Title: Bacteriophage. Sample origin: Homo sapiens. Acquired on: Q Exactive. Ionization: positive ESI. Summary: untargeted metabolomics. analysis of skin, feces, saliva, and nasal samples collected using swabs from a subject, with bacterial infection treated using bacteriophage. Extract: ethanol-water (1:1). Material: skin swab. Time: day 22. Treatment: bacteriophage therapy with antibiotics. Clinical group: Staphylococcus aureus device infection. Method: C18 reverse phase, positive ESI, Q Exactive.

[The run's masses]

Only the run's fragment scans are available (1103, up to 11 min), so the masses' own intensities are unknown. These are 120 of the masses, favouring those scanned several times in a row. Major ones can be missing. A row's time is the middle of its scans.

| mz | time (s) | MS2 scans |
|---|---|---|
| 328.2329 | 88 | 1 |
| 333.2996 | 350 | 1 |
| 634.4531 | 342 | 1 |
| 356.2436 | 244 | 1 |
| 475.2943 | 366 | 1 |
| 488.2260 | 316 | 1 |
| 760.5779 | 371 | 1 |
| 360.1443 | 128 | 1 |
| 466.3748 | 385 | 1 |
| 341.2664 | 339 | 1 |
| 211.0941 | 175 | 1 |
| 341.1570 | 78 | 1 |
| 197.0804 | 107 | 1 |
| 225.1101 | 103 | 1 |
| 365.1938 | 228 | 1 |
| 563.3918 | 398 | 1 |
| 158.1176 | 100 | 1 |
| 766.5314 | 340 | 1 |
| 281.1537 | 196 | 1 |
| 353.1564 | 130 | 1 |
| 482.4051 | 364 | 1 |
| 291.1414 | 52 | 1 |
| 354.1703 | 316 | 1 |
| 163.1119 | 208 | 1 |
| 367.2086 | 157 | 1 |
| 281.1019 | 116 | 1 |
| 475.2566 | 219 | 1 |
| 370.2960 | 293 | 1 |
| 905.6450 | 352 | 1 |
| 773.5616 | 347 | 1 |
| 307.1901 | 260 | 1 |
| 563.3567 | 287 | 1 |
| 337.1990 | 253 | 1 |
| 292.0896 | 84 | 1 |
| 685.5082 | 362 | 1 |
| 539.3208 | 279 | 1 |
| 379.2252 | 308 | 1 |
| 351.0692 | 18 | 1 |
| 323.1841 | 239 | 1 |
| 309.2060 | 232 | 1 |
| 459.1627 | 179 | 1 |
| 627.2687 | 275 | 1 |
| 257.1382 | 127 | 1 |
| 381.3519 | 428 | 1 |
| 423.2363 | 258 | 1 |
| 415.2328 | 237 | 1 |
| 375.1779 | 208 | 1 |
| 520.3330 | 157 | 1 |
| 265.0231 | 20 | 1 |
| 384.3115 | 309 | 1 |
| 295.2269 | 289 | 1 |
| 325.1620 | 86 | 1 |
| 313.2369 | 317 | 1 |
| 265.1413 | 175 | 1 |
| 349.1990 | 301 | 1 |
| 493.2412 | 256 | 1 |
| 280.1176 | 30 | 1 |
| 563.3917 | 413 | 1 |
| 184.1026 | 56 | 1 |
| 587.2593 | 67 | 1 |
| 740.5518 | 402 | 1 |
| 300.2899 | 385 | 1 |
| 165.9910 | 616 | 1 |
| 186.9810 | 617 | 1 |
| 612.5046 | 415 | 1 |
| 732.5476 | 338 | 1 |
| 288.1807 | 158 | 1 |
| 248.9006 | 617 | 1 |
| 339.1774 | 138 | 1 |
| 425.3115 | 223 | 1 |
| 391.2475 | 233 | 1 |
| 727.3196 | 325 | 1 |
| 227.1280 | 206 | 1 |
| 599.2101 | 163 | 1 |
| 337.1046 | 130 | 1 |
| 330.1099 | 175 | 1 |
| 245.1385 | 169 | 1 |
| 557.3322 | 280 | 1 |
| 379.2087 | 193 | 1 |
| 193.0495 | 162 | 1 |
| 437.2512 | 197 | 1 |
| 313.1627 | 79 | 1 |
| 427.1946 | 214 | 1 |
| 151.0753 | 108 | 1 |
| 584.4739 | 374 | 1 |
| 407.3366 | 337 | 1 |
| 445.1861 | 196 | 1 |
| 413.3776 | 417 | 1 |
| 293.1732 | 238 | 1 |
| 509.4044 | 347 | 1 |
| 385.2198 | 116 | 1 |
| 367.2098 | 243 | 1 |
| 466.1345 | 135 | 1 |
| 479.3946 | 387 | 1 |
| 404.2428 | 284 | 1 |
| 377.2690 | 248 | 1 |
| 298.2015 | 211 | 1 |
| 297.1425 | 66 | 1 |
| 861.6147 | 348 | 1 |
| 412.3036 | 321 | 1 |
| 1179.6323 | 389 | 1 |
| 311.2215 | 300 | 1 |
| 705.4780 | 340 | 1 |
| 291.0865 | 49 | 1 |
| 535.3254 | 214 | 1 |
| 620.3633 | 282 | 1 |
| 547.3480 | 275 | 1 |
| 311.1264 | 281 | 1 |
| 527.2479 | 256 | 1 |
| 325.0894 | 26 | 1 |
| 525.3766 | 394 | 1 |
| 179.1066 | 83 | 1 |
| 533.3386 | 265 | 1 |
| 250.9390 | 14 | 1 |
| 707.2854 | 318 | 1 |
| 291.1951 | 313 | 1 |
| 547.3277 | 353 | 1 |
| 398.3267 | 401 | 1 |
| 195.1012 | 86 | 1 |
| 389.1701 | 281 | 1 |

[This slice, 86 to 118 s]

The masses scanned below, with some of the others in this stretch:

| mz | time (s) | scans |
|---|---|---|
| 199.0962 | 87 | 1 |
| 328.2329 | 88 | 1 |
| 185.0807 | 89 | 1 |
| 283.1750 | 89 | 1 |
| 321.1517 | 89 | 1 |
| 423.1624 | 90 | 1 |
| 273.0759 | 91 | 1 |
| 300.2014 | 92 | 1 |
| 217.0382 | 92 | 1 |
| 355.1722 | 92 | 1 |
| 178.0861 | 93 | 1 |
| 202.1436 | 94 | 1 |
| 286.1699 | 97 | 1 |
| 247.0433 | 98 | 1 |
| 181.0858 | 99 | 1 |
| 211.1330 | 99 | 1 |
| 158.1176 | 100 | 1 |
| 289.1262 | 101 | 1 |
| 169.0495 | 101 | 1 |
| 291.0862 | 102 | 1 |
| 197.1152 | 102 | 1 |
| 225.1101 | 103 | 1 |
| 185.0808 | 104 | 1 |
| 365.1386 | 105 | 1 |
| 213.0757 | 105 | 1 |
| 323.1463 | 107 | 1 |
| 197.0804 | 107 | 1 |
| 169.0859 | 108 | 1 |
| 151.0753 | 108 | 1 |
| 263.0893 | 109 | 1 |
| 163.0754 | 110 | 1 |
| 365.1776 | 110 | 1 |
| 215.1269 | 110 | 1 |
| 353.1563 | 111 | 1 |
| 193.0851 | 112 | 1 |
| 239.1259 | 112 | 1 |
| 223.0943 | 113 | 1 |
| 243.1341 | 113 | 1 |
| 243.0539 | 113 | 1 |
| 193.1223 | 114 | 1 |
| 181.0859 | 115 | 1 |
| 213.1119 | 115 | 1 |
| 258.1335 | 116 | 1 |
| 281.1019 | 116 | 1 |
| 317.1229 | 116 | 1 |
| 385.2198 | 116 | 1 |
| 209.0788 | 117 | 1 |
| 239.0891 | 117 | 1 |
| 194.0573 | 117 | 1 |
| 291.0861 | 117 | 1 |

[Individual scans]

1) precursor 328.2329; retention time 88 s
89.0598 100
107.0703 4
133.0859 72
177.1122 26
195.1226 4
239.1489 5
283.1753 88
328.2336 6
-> Tentatively CCOCCOCCOCCOCCOCCOCCO (C14H30O7, [M+NH4]+). Likely class: Organooxygen compounds.
Fragment ions:
- 89.0598 C4H9O2+
- 107.0703 C4H11O3+
- 133.0859 C6H13O3+
- 177.1122 C8H17O4+
- 239.1489 C10H23O6+ (loss of C4H11NO)
- 283.1753 C12H27O7+ (loss of C2H7N)
- 328.2336 C14H34NO7+ precursor
Structure candidates for C14H30O7 [M+NH4]+, most likely first:
- CCOCCOCCOCCOCCOCCOCCO 63%
- none of these 37%

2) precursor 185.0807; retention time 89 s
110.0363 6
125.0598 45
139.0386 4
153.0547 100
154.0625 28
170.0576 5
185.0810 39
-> Putatively 3,4,5-Trimethoxyphenol (C9H12O4, [M+H]+): COc1cc(O)cc(OC)c1OC.
Fragment ions:
- 125.0598 C7H9O2+ (loss of C2H4O2)
- 139.0386 C7H7O3+ (loss of C2H6O)
- 153.0547 C8H9O3+ (loss of CH4O)
- 154.0625 C8H10O3+•
- 185.0810 C9H13O4+ precursor

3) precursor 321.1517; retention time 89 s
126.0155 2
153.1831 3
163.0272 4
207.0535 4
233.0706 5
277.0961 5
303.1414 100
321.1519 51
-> Ion formula probably C12H26NaO8+. A better scan would help confirm this.
Fragment ions:
- 303.1414 C12H24NaO7+ (loss of H2O)
- 321.1519 C12H26NaO8+ precursor

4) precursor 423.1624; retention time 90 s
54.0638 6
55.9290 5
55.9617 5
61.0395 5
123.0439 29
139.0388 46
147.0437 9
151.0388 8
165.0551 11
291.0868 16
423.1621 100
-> Low-mass fragments fit 139.0388 C7H7O3+, 123.0439 C7H7O2+. Formula: undetermined. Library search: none.

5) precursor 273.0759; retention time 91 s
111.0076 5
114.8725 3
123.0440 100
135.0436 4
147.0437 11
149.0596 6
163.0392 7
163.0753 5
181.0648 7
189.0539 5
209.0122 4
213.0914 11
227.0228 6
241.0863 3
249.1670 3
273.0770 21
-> Composition C15H13O5+; not identified further.
Fragment ions:
- 111.0076 C5H3O3+
- 123.0440 C7H7O2+
- 147.0437 C9H7O2+
- 149.0596 C9H9O2+
- 163.0392 C9H7O3+
- 181.0648 C13H9O+ (loss of C2H4O4)
- 189.0539 C11H9O3+ (loss of C4H4O2)
- 273.0770 C15H13O5+ precursor
Structure candidates, most likely first:
- 3-Hydroxyphloretin, O=C(CCc1ccc(O)c(O)c1)c1c(O)cc(O)cc1O as [M+H-H2O]+ 8%
- Oc1ccc2c(c1)OCC1c3c(O)cc(O)cc3OC21 as [M+H]+ (in silico) 4%
- 3,4,9-Trihydroxypterocarpan, Oc1ccc2c(c1)OC1c3ccc(O)c(O)c3OCC21 as [M+H]+ 3%
- none of these 85%

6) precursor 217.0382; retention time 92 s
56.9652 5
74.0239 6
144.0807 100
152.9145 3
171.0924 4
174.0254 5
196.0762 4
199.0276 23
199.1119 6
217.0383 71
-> Mass differences fit H2O to 199.0276. Low-mass fragments fit 74.0239 C2H4NO2+. Formula: undetermined. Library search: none.

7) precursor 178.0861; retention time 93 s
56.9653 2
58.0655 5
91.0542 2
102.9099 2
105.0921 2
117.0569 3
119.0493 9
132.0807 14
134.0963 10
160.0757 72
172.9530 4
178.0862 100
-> Likely formula C10H11NO2 ([M+H]+, ion C10H12NO2+).
Fragment ions:
- 58.0655 C3H8N+
- 119.0493 C8H7O+ (loss of C2H5NO)
- 132.0807 C9H10N+ (loss of CH2O2)
- 134.0963 C9H12N+ (loss of CO2)
- 160.0757 C10H10NO+ (loss of H2O)
- 178.0862 C10H12NO2+ precursor
Structure candidates for C10H11NO2 [M+H]+, most likely first:
- CN1CC23CC1C=CC2=CC(=O)O3 6%
- 3-(methylaminomethyl)-3H-2-benzofuran-1-one, CNCC1OC(=O)c2ccccc21 6%
- none of these 88%

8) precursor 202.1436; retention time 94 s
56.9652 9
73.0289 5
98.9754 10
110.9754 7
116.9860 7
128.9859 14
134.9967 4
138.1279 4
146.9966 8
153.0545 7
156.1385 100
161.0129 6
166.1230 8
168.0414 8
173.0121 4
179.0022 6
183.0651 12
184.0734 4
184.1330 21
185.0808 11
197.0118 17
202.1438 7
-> Likely formula C10H19NO3 ([M+H]+, ion C10H20NO3+). Likely class: Carboxylic acids and derivatives.
Fragment ions:
- 73.0289 C3H5O2+
- 156.1385 C9H18NO+ (loss of CH2O2)
- 166.1230 C10H16NO+ (loss of 2 H2O)
- 184.1330 C10H18NO2+ (loss of H2O)
- 202.1438 C10H20NO3+ precursor

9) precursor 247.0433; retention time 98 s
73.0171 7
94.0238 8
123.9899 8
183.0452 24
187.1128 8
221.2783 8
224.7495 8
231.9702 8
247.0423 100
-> Composition C8H16NaO3S2+; not identified further. Another ion of the same compound would help confirm this.

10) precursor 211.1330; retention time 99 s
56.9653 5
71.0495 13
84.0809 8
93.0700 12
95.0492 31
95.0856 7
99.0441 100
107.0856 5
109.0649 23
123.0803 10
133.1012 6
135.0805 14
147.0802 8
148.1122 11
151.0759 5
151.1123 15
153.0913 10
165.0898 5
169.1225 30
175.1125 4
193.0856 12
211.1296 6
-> Composition C12H19O3+; not identified further.
Fragment ions:
- 71.0495 C4H7O+
- 93.0700 C7H9+
- 95.0492 C6H7O+
- 95.0856 C7H11+
- 99.0441 C5H7O2+
- 107.0856 C8H11+
- 109.0649 C7H9O+
- 123.0803 C8H11O+ (loss of C4H8O2)
- 133.1012 C10H13+ (loss of C2H6O3)
- 135.0805 C9H11O+ (loss of C3H8O2)
- 147.0802 C10H11O+
- 151.0759 C9H11O2+ (loss of C3H8O)
- 151.1123 C10H15O+ (loss of C2H4O2)
- 153.0913 C9H13O2+ (loss of C3H6O)
- 169.1225 C10H17O2+ (loss of C2H2O)
- 175.1125 C12H15O+ (loss of 2 H2O)

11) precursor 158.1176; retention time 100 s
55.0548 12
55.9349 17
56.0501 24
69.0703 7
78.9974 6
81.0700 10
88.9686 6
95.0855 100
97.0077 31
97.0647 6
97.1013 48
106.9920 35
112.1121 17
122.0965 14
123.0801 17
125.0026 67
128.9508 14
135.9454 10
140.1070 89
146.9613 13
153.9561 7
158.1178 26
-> Composition C8H16NO2+; not identified further.
Fragment ions:
- 55.0548 C4H7+
- 56.0501 C3H6N+
- 69.0703 C5H9+ (loss of C3H7NO2)
- 81.0700 C6H9+ (loss of C2H7NO2)
- 95.0855 C7H11+ (loss of CH5NO2)
- 97.0647 C6H9O+ (loss of C2H7NO)
- 97.1013 C7H13+ (loss of CH3NO2)
- 112.1121 C7H14N+ (loss of CH2O2)
- 122.0965 C8H12N+ (loss of 2 H2O)
- 123.0801 C8H11O+ (loss of H2O + NH3)
- 140.1070 C8H14NO+ (loss of H2O)
- 158.1178 C8H16NO2+ precursor

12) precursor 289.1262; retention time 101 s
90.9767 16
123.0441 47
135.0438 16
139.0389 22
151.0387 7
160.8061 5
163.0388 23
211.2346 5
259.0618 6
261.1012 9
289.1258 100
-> Low-mass fragments fit 139.0389 C7H7O3+, 123.0441 C7H7O2+. Candidate ion formulas, none certain: C11H22NaO7+ 0.22. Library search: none.

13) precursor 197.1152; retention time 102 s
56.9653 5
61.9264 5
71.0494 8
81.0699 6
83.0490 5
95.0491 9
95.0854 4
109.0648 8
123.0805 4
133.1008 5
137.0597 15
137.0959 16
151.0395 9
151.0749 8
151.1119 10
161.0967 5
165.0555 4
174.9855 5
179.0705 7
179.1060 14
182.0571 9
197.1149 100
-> Low-mass fragments fit 137.0959 C9H13O+, 133.1008 C10H13+, 123.0805 C8H11O+, 95.0854 C7H11+, 95.0491 C6H7O+, 83.0490 C5H7O+, 71.0494 C4H7O+. Formula: undetermined. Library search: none.

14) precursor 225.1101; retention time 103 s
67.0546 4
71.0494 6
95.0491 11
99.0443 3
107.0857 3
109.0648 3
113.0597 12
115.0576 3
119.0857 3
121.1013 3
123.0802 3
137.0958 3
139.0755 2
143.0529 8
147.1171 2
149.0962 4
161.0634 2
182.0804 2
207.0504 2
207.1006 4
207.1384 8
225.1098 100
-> The ion at 113.0597 would be the monomer if this is a proton-bound dimer. Mass differences fit H2O to 207.1006. Low-mass fragments fit 137.0958 C9H13O+, 123.0802 C8H11O+, 113.0597 C6H9O2+, 99.0443 C5H7O2+, 71.0494 C4H7O+, 67.0546 C5H7+. Formula: undetermined. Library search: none.

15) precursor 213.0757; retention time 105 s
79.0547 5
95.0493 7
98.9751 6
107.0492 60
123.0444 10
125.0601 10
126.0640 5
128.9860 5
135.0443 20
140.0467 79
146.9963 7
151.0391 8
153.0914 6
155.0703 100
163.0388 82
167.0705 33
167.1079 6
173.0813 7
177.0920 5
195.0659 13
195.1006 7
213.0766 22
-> Likely Danielone, COc1cc(C(=O)CO)cc(OC)c1O (C10H12O5, [M+H]+). Likely class: Organooxygen compounds.
Fragment ions:
- 79.0547 C6H7+
- 95.0493 C6H7O+
- 107.0492 C7H7O+
- 123.0444 C7H7O2+ (loss of C3H6O3)
- 125.0601 C7H9O2+ (loss of C3H4O3)
- 135.0443 C8H7O2+ methylenedioxybenzyl or methoxybenzoyl
- 140.0467 C7H8O3+•
- 151.0391 C8H7O3+ (loss of C2H6O2)
- 155.0703 C8H11O3+ from *c1cc(OC)c(O)c(OC)c1
- 163.0388 C9H7O3+
- 167.0705 C9H11O3+ (loss of CH2O2)
- 195.0659 C10H11O4+ (loss of H2O)
- 213.0766 C10H13O5+ precursor
Structure candidates for C10H12O5 [M+H]+, most likely first:
- Danielone, COc1cc(C(=O)CO)cc(OC)c1O 74%
- none of these 26%

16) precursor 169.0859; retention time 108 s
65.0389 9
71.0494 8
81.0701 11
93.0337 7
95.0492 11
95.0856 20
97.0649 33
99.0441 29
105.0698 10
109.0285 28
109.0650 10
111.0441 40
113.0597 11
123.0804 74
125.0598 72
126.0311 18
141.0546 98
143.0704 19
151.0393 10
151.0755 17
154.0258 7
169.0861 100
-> Composition C9H13O3+; not identified further.
Fragment ions:
- 65.0389 C5H5+
- 71.0494 C4H7O+ (loss of C5H6O2)
- 81.0701 C6H9+ (loss of C3H4O3)
- 93.0337 C6H5O+ (loss of C3H8O2)
- 95.0492 C6H7O+ (loss of C3H6O2)
- 95.0856 C7H11+ (loss of C2H2O3)
- 97.0649 C6H9O+ (loss of C3H4O2)
- 99.0441 C5H7O2+ (loss of C4H6O)
- 105.0698 C8H9+ (loss of CH2O2 + H2O)
- 109.0285 C6H5O2+ (loss of C3H8O)
- 109.0650 C7H9O+ (loss of C2H4O2)
- 111.0441 C6H7O2+ (loss of C3H6O)
- 113.0597 C6H9O2+ (loss of C3H4O)
- 123.0804 C8H11O+ (loss of CH2O2)
- 125.0598 C7H9O2+ (loss of C2H4O)
- 126.0311 C6H6O3+•
- 141.0546 C7H9O3+ (loss of C2H4)
- 143.0704 C7H11O3+ (loss of C2H2)
- 151.0755 C9H11O2+ (loss of H2O)
- 169.0861 C9H13O3+ precursor

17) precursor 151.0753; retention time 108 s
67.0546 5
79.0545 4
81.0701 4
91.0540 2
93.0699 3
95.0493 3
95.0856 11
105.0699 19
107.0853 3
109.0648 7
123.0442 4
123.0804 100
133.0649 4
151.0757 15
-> Composition C9H11O2+; not identified further.
Fragment ions:
- 67.0546 C5H7+ (loss of C4H4O2)
- 79.0545 C6H7+ (loss of C3H4O2)
- 95.0856 C7H11+ (loss of C2O2)
- 105.0699 C8H9+ (loss of CH2O2)
- 109.0648 C7H9O+ (loss of C2H2O)
- 123.0442 C7H7O2+ (loss of C2H4)
- 123.0804 C8H11O+ (loss of CO)
- 133.0649 C9H9O+ (loss of H2O)
- 151.0757 C9H11O2+ precursor

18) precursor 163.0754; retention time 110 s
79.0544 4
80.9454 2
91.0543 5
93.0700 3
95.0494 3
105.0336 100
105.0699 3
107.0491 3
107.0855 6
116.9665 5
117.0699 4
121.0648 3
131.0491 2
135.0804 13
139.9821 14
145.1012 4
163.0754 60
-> Composition C10H11O2+; not identified further.
Fragment ions:
- 91.0543 C7H7+ (loss of C3H4O2)
- 105.0336 C7H5O+ (loss of C3H6O)
- 107.0855 C8H11+ (loss of C2O2)
- 135.0804 C9H11O+ (loss of CO)
- 163.0754 C10H11O2+ precursor
Structure candidates for C10H10O2 [M+H]+, most likely first:
- Allyl benzoate, C=CCOC(=O)c1ccccc1 31%
- Benzoylacetone, CC(=O)CC(=O)c1ccccc1 10%
- cyclopropyl benzoate, O=C(OC1CC1)c1ccccc1 6%
- none of these 53%

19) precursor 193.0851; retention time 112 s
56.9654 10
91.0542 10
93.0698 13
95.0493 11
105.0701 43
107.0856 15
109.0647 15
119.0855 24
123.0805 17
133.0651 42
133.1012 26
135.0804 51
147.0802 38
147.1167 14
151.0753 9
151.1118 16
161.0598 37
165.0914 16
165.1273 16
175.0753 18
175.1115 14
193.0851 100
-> Mass differences fit CH4O to 161.0598, CH2O2 to 147.0802, C2H4O2 to 133.0651, C2H2O3 to 119.0855. Low-mass fragments fit 165.0914 C10H13O2+, 135.0804 C9H11O+, 133.1012 C10H13+, 123.0805 C8H11O+, 119.0855 C9H11+, 109.0647 C7H9O+, 107.0856 C8H11+, 105.0701 C8H9+, 95.0493 C6H7O+, 93.0698 C7H9+, 91.0542 C7H7+. Formula: undetermined. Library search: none.

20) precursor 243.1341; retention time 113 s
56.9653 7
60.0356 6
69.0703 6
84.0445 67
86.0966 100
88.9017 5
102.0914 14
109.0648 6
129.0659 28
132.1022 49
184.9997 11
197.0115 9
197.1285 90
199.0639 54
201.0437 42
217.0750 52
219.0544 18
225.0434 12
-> Composition C11H19N2O4+; not identified further.
Fragment ions:
- 69.0703 C5H9+
- 84.0445 C4H6NO+
- 86.0966 C5H12N+
- 102.0914 C5H12NO+
- 109.0648 C7H9O+
- 129.0659 C5H9N2O2+
- 132.1022 C6H14NO2+
- 197.1285 C10H17N2O2+ (loss of CH2O2)

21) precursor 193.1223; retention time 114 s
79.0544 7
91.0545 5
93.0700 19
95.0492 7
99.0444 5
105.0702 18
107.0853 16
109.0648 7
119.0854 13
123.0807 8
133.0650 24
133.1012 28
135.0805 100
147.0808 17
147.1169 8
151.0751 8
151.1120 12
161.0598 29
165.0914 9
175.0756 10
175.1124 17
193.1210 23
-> Composition C12H17O2+; not identified further.
Fragment ions:
- 79.0544 C6H7+
- 91.0545 C7H7+
- 93.0700 C7H9+
- 95.0492 C6H7O+ (loss of C6H10O)
- 99.0444 C5H7O2+ (loss of C7H10)
- 105.0702 C8H9+ (loss of C4H8O2)
- 107.0853 C8H11+ (loss of C4H6O2)
- 109.0648 C7H9O+ (loss of C5H8O)
- 119.0854 C9H11+ (loss of C3H6O2)
- 123.0807 C8H11O+ (loss of C4H6O)
- 133.0650 C9H9O+ (loss of C3H8O)
- 133.1012 C10H13+ (loss of C2H4O2)
- 135.0805 C9H11O+ (loss of C3H6O)
- 147.0808 C10H11O+ (loss of C2H6O)
- 147.1169 C11H15+ (loss of CH2O2)
- 151.0751 C9H11O2+ (loss of C3H6)
- 151.1120 C10H15O+ (loss of C2H2O)
- 165.0914 C10H13O2+ (loss of C2H4)
- 175.1124 C12H15O+ (loss of H2O)
- 193.1210 C12H17O2+ precursor

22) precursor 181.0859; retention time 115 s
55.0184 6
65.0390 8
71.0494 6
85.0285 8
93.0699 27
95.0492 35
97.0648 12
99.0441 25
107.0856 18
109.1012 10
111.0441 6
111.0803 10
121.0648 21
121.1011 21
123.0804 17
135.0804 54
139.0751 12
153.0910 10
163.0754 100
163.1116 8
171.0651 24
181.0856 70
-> Composition C10H13O3+; not identified further.
Fragment ions:
- 55.0184 C3H3O+
- 65.0390 C5H5+
- 71.0494 C4H7O+
- 85.0285 C4H5O2+ (loss of C6H8O)
- 93.0699 C7H9+ (loss of C3H4O3)
- 95.0492 C6H7O+ (loss of C4H6O2)
- 97.0648 C6H9O+ (loss of C4H4O2)
- 99.0441 C5H7O2+ (loss of C5H6O)
- 107.0856 C8H11+ (loss of C2H2O3)
- 109.1012 C8H13+ (loss of C2O3)
- 111.0441 C6H7O2+ (loss of C4H6O)
- 111.0803 C7H11O+ (loss of C3H2O2)
- 121.0648 C8H9O+ (loss of C2H4O2)
- 123.0804 C8H11O+ (loss of C2H2O2)
- 135.0804 C9H11O+ (loss of CH2O2)
- 139.0751 C8H11O2+ (loss of C2H2O)
- 153.0910 C9H13O2+ (loss of CO)
- 163.0754 C10H11O2+ (loss of H2O)
- 181.0856 C10H13O3+ precursor

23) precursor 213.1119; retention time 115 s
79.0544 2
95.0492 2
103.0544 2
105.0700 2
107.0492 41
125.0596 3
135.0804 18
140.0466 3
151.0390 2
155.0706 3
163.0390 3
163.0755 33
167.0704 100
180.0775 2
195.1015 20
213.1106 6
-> Composition C11H17O4+; not identified further. Likely class: Phenols.
Fragment ions:
- 107.0492 C7H7O+
- 135.0804 C9H11O+ (loss of C2H6O3)
- 163.0755 C10H11O2+
- 167.0704 C9H11O3+ (loss of C2H6O)
- 195.1015 C11H15O3+ (loss of H2O)
- 213.1106 C11H17O4+ precursor

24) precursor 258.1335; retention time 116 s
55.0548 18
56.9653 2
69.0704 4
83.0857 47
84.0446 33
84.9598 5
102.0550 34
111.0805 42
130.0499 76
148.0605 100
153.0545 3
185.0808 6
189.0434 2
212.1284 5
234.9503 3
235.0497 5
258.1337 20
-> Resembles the [M+H]+ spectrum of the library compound (CCCCC=CC(=O)NC(CCC(N)=O)C(=O)O, m/z 257.1496); the precursor differs by +O -HN. Likely C12H19NO5, observed as [M+H]+. The link is tentative.
Fragment ions:
- 55.0548 C4H7+
- 69.0704 C5H9+
- 83.0857 C6H11+
- 84.0446 C4H6NO+
- 102.0550 C4H8NO2+
- 111.0805 C7H11O+
- 130.0499 C5H8NO3+
- 148.0605 C5H10NO4+
- 212.1284 C11H18NO3+ (loss of CH2O2)
- 258.1337 C12H20NO5+ precursor

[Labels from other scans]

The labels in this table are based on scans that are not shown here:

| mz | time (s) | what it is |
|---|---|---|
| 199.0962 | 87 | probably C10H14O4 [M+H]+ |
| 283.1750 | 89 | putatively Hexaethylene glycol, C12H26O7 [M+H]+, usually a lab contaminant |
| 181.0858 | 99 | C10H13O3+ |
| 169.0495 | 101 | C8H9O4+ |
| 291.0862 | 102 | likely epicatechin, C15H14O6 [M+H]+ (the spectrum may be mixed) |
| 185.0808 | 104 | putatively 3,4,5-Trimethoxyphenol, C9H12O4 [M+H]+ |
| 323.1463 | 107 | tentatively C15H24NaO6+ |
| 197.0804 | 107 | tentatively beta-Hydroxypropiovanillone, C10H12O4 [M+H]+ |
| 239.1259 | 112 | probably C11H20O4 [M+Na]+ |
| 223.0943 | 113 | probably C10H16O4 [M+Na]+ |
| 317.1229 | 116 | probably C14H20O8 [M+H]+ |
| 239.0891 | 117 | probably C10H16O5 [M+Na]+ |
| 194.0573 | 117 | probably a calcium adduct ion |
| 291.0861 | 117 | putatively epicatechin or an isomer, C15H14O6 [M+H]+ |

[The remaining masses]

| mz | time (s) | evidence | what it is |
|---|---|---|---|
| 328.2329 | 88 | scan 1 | tentatively CCOCCOCCOCCOCCOCCOCCO, C14H30O7 [M+NH4]+, usually a lab contaminant |
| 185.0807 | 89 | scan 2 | putatively 3,4,5-Trimethoxyphenol, C9H12O4 [M+H]+ |
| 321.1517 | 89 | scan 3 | tentatively C12H26NaO8+ |
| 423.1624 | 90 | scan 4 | unassigned |
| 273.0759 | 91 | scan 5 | C15H13O5+ |
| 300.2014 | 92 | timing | probably [M+NH4]+ of the molecule that gives 283.1750 (putatively Hexaethylene glycol), usually a lab contaminant |
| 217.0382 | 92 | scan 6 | unassigned |
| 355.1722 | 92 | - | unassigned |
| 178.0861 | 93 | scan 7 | probably C10H11NO2 [M+H]+ |
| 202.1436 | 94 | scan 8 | probably C10H19NO3 [M+H]+ |
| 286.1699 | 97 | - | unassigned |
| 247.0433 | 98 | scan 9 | probably C8H16NaO3S2+ |
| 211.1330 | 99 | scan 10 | C12H19O3+ |
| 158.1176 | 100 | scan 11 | C8H16NO2+ |
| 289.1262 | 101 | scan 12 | unassigned |
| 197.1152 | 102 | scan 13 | unassigned |
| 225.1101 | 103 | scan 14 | unassigned |
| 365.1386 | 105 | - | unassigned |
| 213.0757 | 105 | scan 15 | likely Danielone, C10H12O5 [M+H]+ |
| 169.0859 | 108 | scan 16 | C9H13O3+ |
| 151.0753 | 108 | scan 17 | C9H11O2+ |
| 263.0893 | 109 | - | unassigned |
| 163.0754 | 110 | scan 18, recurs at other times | C10H11O2+ (perhaps background, or a peak's tail) |
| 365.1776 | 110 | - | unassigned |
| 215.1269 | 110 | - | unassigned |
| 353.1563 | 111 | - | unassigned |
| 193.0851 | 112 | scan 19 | unassigned |
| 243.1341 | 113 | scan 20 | C11H19N2O4+ |
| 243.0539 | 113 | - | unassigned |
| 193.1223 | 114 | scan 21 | C12H17O2+ |
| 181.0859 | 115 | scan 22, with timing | probably [M+H-2H2O]+ of the molecule that gives 239.0891 (C10H16O5) |
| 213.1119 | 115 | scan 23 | C11H17O4+ |
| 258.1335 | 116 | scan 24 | probably C12H19NO5 [M+H]+ |
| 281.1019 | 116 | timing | probably [M+H-2H2O]+ of the molecule that gives 317.1229 (C14H20O8) |
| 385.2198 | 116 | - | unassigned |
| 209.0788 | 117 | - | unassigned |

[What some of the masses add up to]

- At 89 s, 2 masses probably come from one molecule, putatively Hexaethylene glycol (C12H26O7), usually a lab contaminant: 283.1750 [M+H]+ and 300.2014 [M+NH4]+.
- At 116 s, 2 masses probably come from one molecule, C14H20O8: 317.1229 [M+H]+ and 281.1019 [M+H-2H2O]+.
- At 117 s, 2 masses probably come from one molecule, C10H16O5: 239.0891 [M+Na]+ and 181.0859 [M+H-2H2O]+.